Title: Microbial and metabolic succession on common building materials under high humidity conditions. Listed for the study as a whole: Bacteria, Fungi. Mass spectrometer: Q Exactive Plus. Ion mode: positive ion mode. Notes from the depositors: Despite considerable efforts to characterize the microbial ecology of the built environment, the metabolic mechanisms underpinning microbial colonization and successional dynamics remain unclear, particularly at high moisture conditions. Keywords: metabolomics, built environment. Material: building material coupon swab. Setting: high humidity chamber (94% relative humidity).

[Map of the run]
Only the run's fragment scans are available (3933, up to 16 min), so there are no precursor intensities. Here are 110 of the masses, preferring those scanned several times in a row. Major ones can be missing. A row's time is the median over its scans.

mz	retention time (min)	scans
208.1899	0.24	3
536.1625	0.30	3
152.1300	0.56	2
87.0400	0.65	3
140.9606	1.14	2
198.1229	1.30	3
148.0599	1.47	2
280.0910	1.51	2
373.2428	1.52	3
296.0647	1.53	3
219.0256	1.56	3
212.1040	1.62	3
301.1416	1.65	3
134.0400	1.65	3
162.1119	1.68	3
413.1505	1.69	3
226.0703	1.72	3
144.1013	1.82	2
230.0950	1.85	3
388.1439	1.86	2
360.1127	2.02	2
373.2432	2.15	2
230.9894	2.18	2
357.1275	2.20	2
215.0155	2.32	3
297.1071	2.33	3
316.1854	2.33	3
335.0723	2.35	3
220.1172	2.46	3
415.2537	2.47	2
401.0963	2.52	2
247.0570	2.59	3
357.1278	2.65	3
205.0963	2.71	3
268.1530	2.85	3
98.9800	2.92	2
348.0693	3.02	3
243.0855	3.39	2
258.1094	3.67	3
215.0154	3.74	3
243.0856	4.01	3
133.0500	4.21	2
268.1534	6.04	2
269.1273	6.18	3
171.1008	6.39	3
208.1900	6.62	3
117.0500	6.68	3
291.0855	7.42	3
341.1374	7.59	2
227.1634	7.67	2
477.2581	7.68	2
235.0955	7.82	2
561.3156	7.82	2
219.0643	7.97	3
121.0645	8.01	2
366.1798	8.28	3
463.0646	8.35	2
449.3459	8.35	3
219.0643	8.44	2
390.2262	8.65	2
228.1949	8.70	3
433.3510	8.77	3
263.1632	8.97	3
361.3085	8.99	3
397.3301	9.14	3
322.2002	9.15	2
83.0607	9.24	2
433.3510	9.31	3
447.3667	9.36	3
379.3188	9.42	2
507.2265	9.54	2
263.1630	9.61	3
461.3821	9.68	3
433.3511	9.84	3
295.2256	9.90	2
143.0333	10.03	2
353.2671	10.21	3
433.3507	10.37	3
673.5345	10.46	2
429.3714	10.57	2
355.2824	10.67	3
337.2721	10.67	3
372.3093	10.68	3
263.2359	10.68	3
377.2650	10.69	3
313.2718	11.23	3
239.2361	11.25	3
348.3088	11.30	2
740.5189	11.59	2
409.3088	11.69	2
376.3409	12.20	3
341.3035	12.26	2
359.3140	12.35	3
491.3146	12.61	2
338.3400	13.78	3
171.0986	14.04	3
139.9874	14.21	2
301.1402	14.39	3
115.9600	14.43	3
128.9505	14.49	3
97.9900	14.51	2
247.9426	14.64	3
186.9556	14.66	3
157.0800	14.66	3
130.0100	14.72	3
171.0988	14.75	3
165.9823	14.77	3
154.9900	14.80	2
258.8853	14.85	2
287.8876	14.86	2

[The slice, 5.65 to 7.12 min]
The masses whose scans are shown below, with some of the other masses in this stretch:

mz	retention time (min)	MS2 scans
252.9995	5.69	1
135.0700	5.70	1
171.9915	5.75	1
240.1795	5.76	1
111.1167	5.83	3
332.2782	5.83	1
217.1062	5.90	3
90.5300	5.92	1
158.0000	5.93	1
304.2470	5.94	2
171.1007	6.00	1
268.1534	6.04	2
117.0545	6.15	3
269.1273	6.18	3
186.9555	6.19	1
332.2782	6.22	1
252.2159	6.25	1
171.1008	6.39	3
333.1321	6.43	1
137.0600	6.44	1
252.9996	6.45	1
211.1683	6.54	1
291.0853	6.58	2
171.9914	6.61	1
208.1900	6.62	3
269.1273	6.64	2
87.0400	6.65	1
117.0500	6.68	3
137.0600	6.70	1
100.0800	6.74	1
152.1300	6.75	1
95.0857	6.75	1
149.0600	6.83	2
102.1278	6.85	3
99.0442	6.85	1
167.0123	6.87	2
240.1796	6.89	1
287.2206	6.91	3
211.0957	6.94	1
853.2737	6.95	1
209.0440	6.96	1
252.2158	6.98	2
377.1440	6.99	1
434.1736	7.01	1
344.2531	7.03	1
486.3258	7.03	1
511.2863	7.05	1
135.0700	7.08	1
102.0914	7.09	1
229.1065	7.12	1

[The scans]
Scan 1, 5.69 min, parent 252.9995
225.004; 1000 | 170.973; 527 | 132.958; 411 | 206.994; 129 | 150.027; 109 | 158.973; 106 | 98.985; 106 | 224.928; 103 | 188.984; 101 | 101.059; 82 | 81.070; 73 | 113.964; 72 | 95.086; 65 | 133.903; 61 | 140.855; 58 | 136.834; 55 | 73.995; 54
Candidate ion formulas, none certain: C5H12NaO6P2+ 0.16. Precursor loses CO to 225.004, CH2O2 to 206.994, CH2O2 + H2O to 188.984.

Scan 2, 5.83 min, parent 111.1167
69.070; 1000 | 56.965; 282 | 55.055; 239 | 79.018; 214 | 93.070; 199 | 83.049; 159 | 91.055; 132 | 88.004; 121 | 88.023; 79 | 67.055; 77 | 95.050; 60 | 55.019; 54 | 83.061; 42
The ion is C8H15+.
Peaks: m/z 55.055 C4H7+ (C4H8 lost); m/z 67.055 C5H7+ (C3H8 lost); m/z 69.070 C5H9+ (C3H6 lost)

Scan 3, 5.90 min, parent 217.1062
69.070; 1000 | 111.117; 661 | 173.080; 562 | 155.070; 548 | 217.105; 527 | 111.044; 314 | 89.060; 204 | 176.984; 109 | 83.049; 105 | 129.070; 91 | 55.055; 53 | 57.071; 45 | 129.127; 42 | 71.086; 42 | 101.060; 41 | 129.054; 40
C10H17O5+; most likely C10H16O5 as [M+H]+. No structure assigned.
Peaks: m/z 55.055 C4H7+; m/z 57.071 C4H9+; m/z 69.070 C5H9+; m/z 71.086 C5H11+; m/z 83.049 C5H7O+; m/z 89.060 C4H9O2+; m/z 101.060 C5H9O2+; m/z 111.044 C6H7O2+; m/z 111.117 C8H15+; m/z 129.054 C6H9O3+ (C4H8O2 lost); m/z 129.127 C8H17O+ (C2O4 lost); m/z 155.070 C8H11O3+ (C2H6O2 lost); m/z 173.080 C8H13O4+ (C2H4O lost); m/z 217.105 C10H17O5+ (precursor)

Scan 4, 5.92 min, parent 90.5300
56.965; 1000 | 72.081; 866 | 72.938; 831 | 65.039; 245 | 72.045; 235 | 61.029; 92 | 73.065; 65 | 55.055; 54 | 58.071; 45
Unknown.

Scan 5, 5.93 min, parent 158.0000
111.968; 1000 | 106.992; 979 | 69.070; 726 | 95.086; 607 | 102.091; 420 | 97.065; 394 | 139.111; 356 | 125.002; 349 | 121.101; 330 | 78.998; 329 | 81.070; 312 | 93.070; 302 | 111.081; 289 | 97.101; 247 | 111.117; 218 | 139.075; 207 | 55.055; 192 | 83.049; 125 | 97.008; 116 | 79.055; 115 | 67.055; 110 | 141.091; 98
No annotation.

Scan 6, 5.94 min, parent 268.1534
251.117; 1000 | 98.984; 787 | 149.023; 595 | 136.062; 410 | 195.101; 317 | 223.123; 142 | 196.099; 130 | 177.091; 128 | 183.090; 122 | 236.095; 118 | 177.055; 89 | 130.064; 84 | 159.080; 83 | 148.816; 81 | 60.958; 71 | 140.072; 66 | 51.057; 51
Ion formula probably C14H22NO4+. A better scan would help confirm this.

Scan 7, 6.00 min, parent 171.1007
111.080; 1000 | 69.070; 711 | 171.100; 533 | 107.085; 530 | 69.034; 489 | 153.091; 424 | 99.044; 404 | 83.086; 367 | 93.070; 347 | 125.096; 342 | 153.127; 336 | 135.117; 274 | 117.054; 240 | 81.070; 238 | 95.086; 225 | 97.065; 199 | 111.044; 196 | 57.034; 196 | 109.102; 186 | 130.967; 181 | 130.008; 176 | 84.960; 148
C9H15O3+; most likely C9H14O3 as [M+H]+. No structure assigned.
Peaks: m/z 57.034 C3H5O+; m/z 69.034 C4H5O+; m/z 69.070 C5H9+; m/z 81.070 C6H9+ (C3H6O3 lost); m/z 83.086 C6H11+ (C3H4O3 lost); m/z 93.070 C7H9+ (C2H6O3 lost); m/z 95.086 C7H11+ (C2H4O3 lost); m/z 97.065 C6H9O+ (C3H6O2 lost); m/z 99.044 C5H7O2+ (C4H8O lost); m/z 107.085 C8H11+ (CH2O2 + H2O lost); m/z 109.102 C8H13+ (CH2O3 lost); m/z 111.044 C6H7O2+ (C3H8O lost); m/z 111.080 C7H11O+ (C2H4O2 lost); m/z 117.054 C5H9O3+ (C4H6 lost); m/z 125.096 C8H13O+ (CH2O2 lost); m/z 153.091 C9H13O2+ (H2O lost); m/z 171.100 C9H15O3+ (precursor)
Structure candidates for C9H14O3 [M+H]+, most likely first: 4-hydroxybut-2-enyl 2-methylbut-2-enoate, CC=C(C)C(=O)OCC=CCO: 0.18; [(Z)-hex-2-enyl] 2-oxopropanoate, CCCC=CCOC(=O)C(C)=O: 0.04; none of these: 0.78

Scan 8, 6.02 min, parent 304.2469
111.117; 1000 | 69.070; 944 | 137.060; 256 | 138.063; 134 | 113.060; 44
The ion is C16H34NO4+. Likely class: Carboxylic acids and derivatives.
Peaks: m/z 69.070 C5H9+; m/z 111.117 C8H15+; m/z 113.060 C6H9O2+; m/z 137.060 C8H9O2+

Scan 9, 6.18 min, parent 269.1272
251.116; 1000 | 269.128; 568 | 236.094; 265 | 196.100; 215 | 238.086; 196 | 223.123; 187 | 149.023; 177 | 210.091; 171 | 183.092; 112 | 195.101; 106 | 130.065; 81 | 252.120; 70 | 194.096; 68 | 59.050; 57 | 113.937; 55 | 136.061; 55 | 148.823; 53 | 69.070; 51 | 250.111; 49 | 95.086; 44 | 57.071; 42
C16H17N2O2+; most likely C16H16N2O2 as [M+H]+. No structure assigned.
Peaks: m/z 57.071 C4H9+; m/z 59.050 C3H7O+; m/z 69.070 C5H9+; m/z 95.086 C7H11+; m/z 130.065 C9H8N+; m/z 183.092 C12H11N2+ (C4H6O2 lost); m/z 194.096 C14H12N+ (C2H5NO2 lost); m/z 196.100 C13H12N2+•; m/z 210.091 C14H12NO+ (C2H5NO lost); m/z 223.123 C15H15N2+ (CH2O2 lost); m/z 236.094 C15H12N2O+•; m/z 238.086 C15H12NO2+ (CH5N lost); m/z 251.116 C16H15N2O+ (H2O lost); m/z 269.128 C16H17N2O2+ (precursor)
Structure candidates for C16H16N2O2 [M+H]+, most likely first: Rugulovasine B, CNC1Cc2c[nH]c3cccc(c23)C12C=C(C)C(=O)O2: 0.14; CC1=CC2(O)c3cccc4[nH]cc(c34)CC2N(C)C1=O: 0.14; CN1CC(C(=O)O)=CC2c3cccc4[nH]cc(c34)CC21: 0.03; none of these: 0.69

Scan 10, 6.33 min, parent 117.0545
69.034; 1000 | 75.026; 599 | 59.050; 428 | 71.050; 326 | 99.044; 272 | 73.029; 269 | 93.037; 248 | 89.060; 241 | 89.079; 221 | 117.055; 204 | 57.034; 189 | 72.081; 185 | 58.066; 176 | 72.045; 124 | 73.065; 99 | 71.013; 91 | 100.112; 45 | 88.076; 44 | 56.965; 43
C5H9O3+; most likely C5H8O3 as [M+H]+. No structure assigned.
Peaks: m/z 57.034 C3H5O+ (C2H4O2 lost); m/z 59.050 C3H7O+ (C2H2O2 lost); m/z 69.034 C4H5O+ (CH4O2 lost); m/z 71.013 C3H3O2+ (C2H6O lost); m/z 71.050 C4H7O+ (CH2O2 lost); m/z 73.029 C3H5O2+ (C2H4O lost); m/z 73.065 C4H9O+ (CO2 lost); m/z 89.060 C4H9O2+ (CO lost); m/z 99.044 C5H7O2+ (H2O lost); m/z 117.055 C5H9O3+ (precursor)

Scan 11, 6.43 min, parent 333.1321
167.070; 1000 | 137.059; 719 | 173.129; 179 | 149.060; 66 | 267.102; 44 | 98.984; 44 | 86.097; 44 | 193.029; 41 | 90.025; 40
The ion is C18H21O6+.
Peaks: m/z 137.059 C8H9O2+; m/z 149.060 C9H9O2+; m/z 167.070 C9H11O3+; m/z 267.102 C17H15O3+

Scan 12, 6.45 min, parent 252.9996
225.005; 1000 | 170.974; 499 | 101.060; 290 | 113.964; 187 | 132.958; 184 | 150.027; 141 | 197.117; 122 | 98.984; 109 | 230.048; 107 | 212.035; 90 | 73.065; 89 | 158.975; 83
Candidate ion formulas, none certain: C5H12NaO6P2+ 0.15. Precursor loses CO to 225.005. Low-mass fragments fit 101.060 C5H9O2+.

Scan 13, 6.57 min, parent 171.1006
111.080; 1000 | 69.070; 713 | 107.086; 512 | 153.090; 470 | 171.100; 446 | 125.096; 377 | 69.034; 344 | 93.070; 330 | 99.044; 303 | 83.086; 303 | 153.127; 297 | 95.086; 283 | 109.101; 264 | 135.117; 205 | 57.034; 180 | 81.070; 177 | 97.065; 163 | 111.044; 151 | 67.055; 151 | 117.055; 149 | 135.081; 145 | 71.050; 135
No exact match. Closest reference: 6-[(2Z)-pent-2-en-1-yl]oxan-2-one, CCC=CCC1CCCC(=O)O1 ([M+H]+ 169.1223), shifted by +1.9793 (+O -CH2). Formula C9H14O3, [M+H]+. The formula is firmer than the structure.
Peaks: m/z 57.034 C3H5O+; m/z 67.055 C5H7+; m/z 69.034 C4H5O+; m/z 69.070 C5H9+; m/z 71.050 C4H7O+; m/z 81.070 C6H9+ (C3H6O3 lost); m/z 83.086 C6H11+ (C3H4O3 lost); m/z 93.070 C7H9+ (C2H6O3 lost); m/z 95.086 C7H11+ (C2H4O3 lost); m/z 97.065 C6H9O+ (C3H6O2 lost); m/z 99.044 C5H7O2+ (C4H8O lost); m/z 107.086 C8H11+ (CH2O2 + H2O lost); m/z 109.101 C8H13+ (CH2O3 lost); m/z 111.044 C6H7O2+ (C3H8O lost); m/z 111.080 C7H11O+ (C2H4O2 lost); m/z 125.096 C8H13O+ (CH2O2 lost); m/z 135.081 C9H11O+ (2 H2O lost); m/z 153.090 C9H13O2+ (H2O lost); m/z 171.100 C9H15O3+ (precursor)

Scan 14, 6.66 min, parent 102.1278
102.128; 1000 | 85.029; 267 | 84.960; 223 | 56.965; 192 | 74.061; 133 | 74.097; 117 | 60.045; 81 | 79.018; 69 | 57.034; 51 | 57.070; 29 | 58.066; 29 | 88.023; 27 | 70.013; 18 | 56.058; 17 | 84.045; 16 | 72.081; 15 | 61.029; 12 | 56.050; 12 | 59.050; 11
C6H16N+; most likely C6H15N as [M+H]+. No structure assigned.

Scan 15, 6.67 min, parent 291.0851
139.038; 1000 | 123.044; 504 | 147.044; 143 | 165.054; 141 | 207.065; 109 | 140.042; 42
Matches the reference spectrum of epicatechin. Formula C15H14O6, ion [M+H]+, structure Oc1cc(O)c2c(c1)OC(c1ccc(O)c(O)c1)C(O)C2. The spectrum does not separate it from 3`,4,4`,5,7-Pentahydroxyflavan (Oc1cc(O)c2c(c1)OC(c1ccc(O)c(O)c1)CC2O). Class: Phenylpropanoids and polyketides / Flavonoids.
Peaks: m/z 123.044 C7H7O2+; m/z 139.038 C7H7O3+; m/z 147.044 C9H7O2+; m/z 165.054 C9H9O3+; m/z 207.065 C11H11O4+ (C4H4O2 lost)

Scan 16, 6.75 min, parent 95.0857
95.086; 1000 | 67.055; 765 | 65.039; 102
The ion is C7H11+.
Peaks: m/z 65.039 C5H5+ (C2H6 lost); m/z 67.055 C5H7+ (C2H4 lost); m/z 95.086 C7H11+ (precursor)

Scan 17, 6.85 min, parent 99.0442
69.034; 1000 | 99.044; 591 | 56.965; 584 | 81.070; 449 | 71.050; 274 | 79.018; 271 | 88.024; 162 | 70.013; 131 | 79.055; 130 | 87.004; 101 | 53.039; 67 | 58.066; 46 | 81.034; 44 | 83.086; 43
Ion formula probably C5H7O2+.

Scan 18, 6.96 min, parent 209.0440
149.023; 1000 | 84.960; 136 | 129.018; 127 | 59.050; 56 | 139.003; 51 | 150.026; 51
Ion formula probably C10H9O5+.
Peaks: m/z 129.018 C5H5O4+ (C5H4O lost); m/z 149.023 C8H5O3+ (C2H4O2 lost)

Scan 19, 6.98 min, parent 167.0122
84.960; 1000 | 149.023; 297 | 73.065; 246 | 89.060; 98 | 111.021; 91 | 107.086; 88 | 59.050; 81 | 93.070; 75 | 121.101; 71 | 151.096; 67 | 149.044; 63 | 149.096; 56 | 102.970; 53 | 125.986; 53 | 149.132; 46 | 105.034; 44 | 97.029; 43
Low-mass fragments fit 59.050 C3H7O+.

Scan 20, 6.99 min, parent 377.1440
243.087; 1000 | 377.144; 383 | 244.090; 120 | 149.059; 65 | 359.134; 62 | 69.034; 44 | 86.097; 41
Likely Riboflavin, Cc1cc2nc3c(=O)[nH]c(=O)nc-3n(CC(O)C(O)C(O)CO)c2cc1C (C17H20N4O6, [M+H]+). Likely class: Pteridines and derivatives.
Peaks: m/z 69.034 C4H5O+; m/z 86.097 C5H12N+; m/z 149.059 C9H9O2+; m/z 359.134 C17H19N4O5+ (H2O lost); m/z 377.144 C17H21N4O6+ (precursor)
Structure candidates for C17H20N4O6 [M+H]+, most likely first: Riboflavin, Cc1cc2nc3c(=O)[nH]c(=O)nc-3n(CC(O)C(O)C(O)CO)c2cc1C: 0.87; none of these: 0.13

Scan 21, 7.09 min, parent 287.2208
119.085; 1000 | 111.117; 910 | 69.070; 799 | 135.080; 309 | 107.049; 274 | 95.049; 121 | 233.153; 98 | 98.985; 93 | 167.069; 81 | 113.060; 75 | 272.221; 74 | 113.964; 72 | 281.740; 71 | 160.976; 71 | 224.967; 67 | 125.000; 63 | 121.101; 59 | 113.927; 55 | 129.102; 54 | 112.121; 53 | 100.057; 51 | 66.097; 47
Likely 2,2,4-Trimethyl-1,3-pentadienol diisobutyrate, CC(C)C(=O)OCC(C)(C)C(OC(=O)C(C)C)C(C)C (C16H30O4, [M+H]+).
Peaks: m/z 69.070 C5H9+; m/z 95.049 C6H7O+; m/z 107.049 C7H7O+; m/z 111.117 C8H15+; m/z 113.060 C6H9O2+; m/z 119.085 C9H11+; m/z 121.101 C9H13+; m/z 135.080 C9H11O+
Structure candidates for C16H30O4 [M+H]+, most likely first: 2,2,4-Trimethyl-1,3-pentadienol diisobutyrate, CC(C)C(=O)OCC(C)(C)C(OC(=O)C(C)C)C(C)C: 0.78; none of these: 0.22

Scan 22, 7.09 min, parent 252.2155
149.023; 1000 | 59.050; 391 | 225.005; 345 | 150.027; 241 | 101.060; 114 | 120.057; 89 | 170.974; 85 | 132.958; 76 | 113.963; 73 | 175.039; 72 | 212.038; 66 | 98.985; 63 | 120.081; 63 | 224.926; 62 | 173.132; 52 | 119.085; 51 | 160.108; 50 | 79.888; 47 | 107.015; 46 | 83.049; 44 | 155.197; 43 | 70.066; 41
Unassigned.

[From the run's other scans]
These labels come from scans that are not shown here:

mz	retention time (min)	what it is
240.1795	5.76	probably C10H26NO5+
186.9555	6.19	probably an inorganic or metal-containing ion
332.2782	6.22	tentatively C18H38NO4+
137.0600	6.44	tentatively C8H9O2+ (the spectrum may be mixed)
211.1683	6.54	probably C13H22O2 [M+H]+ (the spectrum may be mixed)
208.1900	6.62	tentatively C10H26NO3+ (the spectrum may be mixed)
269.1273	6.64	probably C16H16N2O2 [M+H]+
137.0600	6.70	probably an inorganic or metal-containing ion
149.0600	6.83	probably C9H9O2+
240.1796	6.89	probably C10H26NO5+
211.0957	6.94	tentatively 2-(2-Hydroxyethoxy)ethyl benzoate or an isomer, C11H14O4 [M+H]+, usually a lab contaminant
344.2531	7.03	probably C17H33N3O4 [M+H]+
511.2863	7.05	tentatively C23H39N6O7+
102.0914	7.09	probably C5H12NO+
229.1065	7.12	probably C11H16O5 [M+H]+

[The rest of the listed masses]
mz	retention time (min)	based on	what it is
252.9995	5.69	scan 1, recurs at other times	not assigned (perhaps background, or a peak's tail)
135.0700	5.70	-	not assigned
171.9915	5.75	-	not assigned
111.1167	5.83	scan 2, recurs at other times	C8H15+ (perhaps background, or a peak's tail)
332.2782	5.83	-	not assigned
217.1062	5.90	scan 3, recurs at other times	probably C10H16O5 [M+H]+ (perhaps background, or a peak's tail)
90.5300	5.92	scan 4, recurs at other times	not assigned (perhaps background, or a peak's tail)
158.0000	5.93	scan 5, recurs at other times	not assigned (perhaps background, or a peak's tail)
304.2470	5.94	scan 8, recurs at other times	C16H34NO4+ (perhaps background, or a peak's tail)
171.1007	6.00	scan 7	probably C9H14O3 [M+H]+
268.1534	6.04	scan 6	tentatively C14H22NO4+
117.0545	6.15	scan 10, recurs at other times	probably C5H8O3 [M+H]+ (perhaps background, or a peak's tail)
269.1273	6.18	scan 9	probably C16H16N2O2 [M+H]+
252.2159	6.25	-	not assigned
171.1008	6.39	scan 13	probably C9H14O3 [M+H]+
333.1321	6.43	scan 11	C18H21O6+
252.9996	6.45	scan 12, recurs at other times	not assigned (perhaps background, or a peak's tail)
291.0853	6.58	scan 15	putatively epicatechin or an isomer, C15H14O6 [M+H]+
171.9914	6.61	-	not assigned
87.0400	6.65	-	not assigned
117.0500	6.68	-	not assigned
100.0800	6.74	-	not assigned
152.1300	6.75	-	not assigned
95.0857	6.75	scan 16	C7H11+
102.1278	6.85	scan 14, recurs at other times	probably C6H15N [M+H]+ (perhaps background, or a peak's tail)
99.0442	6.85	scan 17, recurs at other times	tentatively C5H7O2+ (perhaps background, or a peak's tail)
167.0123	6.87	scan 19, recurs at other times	not assigned (perhaps background, or a peak's tail)
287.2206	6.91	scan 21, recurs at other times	likely 2,2,4-Trimethyl-1,3-pentadienol diisobutyrate, C16H30O4 [M+H]+, usually a lab contaminant (perhaps background, or a peak's tail)
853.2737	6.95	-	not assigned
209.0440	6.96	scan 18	tentatively C10H9O5+
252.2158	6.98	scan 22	not assigned
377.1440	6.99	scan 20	likely Riboflavin, C17H20N4O6 [M+H]+
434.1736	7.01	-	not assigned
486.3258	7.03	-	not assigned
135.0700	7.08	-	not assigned